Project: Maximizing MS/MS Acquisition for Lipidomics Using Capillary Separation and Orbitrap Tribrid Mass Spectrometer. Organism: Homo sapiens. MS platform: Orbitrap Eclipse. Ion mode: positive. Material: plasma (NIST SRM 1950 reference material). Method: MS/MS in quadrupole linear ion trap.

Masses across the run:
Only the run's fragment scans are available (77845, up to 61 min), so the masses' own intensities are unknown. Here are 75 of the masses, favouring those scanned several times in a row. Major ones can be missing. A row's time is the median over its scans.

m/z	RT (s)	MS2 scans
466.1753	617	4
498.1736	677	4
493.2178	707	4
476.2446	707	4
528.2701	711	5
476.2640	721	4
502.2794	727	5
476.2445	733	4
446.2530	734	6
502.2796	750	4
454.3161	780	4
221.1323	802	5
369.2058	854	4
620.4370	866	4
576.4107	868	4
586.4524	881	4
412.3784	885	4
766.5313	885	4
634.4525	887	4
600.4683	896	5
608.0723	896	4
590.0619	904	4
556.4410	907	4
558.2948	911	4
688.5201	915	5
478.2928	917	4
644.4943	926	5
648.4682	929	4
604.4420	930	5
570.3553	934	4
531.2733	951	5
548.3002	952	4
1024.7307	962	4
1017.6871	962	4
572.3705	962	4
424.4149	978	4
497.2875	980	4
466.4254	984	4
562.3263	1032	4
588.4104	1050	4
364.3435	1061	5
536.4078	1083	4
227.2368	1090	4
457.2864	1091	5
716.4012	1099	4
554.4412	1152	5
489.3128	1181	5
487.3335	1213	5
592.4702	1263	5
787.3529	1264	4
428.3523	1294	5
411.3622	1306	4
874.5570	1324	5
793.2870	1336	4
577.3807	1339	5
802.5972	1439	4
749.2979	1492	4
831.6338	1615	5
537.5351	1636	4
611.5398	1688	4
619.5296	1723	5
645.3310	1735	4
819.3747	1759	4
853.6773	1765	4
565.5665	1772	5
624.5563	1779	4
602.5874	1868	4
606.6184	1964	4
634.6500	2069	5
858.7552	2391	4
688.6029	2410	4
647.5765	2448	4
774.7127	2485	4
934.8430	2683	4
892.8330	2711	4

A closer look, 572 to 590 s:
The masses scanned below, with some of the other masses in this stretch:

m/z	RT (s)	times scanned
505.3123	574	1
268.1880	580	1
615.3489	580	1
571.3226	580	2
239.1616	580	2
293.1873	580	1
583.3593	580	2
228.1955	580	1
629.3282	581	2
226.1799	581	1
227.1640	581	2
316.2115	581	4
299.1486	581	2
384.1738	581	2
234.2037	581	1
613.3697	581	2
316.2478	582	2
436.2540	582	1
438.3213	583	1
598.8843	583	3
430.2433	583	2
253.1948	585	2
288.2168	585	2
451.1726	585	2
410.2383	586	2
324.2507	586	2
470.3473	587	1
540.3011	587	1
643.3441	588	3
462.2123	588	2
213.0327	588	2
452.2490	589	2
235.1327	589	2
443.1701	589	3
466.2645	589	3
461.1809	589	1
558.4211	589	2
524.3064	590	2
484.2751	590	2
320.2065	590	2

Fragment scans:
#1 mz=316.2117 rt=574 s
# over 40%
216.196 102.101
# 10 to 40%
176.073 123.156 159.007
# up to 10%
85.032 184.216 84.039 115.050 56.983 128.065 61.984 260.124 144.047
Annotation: Ion C16H30NO5+, likely [M+H]+ of C16H29NO5; structure open. Estimated probability 0.71. Class: Fatty Acyls.
Assigned peaks: 216.196 C12H26NO2+

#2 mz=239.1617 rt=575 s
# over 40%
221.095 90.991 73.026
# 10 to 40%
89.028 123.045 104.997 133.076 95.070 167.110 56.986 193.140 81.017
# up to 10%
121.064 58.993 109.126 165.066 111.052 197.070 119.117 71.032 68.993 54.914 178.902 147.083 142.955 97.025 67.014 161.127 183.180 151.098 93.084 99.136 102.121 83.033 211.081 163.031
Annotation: No annotation.

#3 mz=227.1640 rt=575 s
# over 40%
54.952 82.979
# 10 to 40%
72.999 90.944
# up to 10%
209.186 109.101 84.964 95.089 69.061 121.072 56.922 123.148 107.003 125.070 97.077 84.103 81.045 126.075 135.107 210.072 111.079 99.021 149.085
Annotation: Best ion formula, uncertain: C13H23O3+. The call may need more than this one scan. Some main peaks are unassigned, so the spectrum may be mixed.

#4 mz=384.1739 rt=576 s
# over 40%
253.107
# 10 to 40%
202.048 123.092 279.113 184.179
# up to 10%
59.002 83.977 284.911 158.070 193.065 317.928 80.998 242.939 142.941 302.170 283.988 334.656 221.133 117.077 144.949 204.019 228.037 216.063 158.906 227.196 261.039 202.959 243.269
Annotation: The ion is C21H26N3O2S+. This scan alone may not settle the call.

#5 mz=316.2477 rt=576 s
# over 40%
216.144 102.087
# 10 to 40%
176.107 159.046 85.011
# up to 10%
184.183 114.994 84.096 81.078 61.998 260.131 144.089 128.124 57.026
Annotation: Best ion formula, uncertain: C17H34NO4+. This scan alone may not settle the call. Some main peaks are unassigned, so the spectrum may be mixed.

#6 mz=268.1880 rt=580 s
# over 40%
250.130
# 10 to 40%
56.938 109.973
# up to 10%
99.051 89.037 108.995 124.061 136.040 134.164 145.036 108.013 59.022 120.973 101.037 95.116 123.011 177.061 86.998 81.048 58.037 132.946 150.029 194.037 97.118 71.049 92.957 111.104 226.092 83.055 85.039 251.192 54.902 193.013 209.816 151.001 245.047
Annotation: Best ion formula, uncertain: C13H27NNaO3+. This ion alone may not settle the call.

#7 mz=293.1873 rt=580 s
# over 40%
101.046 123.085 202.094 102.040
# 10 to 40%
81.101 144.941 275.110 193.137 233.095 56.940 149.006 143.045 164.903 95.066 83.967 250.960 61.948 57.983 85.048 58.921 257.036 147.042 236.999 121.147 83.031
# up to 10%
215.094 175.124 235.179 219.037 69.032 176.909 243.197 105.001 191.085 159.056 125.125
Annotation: No confident match or formula.

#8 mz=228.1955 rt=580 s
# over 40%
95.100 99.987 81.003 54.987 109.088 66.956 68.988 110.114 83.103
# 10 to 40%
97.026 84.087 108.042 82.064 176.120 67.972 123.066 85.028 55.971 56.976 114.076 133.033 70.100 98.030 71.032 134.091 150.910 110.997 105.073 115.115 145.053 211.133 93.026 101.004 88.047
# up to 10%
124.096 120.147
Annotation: Best ion formula, uncertain: C13H26NO2+. Some main peaks are unassigned, so the spectrum may be mixed.

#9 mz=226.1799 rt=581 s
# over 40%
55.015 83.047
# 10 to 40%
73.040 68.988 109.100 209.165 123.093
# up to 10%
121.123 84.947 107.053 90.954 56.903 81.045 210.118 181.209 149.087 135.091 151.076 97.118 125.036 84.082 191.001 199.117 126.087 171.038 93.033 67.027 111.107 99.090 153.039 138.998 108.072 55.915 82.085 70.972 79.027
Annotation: Best ion formula, uncertain: C13H24NO2+. This scan alone may not settle the call. Some main peaks are unassigned, so the spectrum may be mixed.

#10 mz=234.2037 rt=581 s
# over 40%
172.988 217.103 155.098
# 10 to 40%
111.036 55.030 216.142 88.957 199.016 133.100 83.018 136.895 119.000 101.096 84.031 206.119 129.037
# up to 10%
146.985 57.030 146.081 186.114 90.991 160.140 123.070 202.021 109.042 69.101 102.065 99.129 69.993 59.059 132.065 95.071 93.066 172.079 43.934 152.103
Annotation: Unassigned.

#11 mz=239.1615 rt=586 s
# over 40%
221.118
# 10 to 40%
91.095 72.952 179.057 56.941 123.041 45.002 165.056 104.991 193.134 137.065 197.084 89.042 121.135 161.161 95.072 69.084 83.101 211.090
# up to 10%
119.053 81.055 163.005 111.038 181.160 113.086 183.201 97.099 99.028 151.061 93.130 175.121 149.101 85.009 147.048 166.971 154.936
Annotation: No annotation.

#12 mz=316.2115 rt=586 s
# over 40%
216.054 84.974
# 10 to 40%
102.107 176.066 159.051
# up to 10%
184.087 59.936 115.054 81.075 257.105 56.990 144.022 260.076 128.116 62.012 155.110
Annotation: The ion is C16H30NO5+. This scan alone may not settle the call. Some main peaks are unassigned, so the spectrum may be mixed.

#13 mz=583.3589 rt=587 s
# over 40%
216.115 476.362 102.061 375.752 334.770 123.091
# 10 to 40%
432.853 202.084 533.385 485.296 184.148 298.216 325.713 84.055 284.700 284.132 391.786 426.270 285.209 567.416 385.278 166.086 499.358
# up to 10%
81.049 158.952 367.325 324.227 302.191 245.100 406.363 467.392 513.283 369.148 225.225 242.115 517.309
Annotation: No confident match or formula.

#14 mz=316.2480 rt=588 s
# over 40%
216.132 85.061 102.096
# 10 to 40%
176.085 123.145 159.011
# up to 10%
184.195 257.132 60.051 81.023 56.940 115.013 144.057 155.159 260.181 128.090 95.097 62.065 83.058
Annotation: The ion is C17H34NO4+. This scan alone may not settle the call. Some main peaks are unassigned, so the spectrum may be mixed.

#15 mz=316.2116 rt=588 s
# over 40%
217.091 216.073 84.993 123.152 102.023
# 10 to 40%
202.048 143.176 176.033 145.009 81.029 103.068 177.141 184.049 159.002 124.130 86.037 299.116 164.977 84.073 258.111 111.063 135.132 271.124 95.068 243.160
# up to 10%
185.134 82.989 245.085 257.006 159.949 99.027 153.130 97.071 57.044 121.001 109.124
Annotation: Best ion formula, uncertain: C16H30NO5+. Some main peaks are unassigned, so the spectrum may be mixed.

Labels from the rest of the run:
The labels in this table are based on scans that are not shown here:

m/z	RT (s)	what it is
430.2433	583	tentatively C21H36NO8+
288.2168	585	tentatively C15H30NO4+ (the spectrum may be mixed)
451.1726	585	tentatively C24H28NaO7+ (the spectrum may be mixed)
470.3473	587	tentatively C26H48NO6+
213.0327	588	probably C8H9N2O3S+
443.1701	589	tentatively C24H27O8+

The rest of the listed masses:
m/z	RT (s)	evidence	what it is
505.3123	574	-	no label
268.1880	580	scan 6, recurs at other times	tentatively C13H27NNaO3+ (perhaps background, or a peak's tail)
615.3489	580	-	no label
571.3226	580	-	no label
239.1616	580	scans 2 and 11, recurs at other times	no label (perhaps background, or a peak's tail)
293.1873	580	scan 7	no label
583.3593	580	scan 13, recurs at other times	no label (perhaps background, or a peak's tail)
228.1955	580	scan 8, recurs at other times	tentatively C13H26NO2+ (the spectrum may be mixed) (perhaps background, or a peak's tail)
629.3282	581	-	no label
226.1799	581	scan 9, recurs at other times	tentatively C13H24NO2+ (the spectrum may be mixed) (perhaps background, or a peak's tail)
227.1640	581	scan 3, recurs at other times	tentatively C13H23O3+ (the spectrum may be mixed) (perhaps background, or a peak's tail)
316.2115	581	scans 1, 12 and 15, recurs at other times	probably C16H29NO5 [M+H]+ (perhaps background, or a peak's tail)
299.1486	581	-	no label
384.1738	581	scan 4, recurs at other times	probably C21H26N3O2S+ (perhaps background, or a peak's tail)
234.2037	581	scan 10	no label
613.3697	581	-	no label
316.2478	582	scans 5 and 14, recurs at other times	tentatively C17H34NO4+ (the spectrum may be mixed) (perhaps background, or a peak's tail)
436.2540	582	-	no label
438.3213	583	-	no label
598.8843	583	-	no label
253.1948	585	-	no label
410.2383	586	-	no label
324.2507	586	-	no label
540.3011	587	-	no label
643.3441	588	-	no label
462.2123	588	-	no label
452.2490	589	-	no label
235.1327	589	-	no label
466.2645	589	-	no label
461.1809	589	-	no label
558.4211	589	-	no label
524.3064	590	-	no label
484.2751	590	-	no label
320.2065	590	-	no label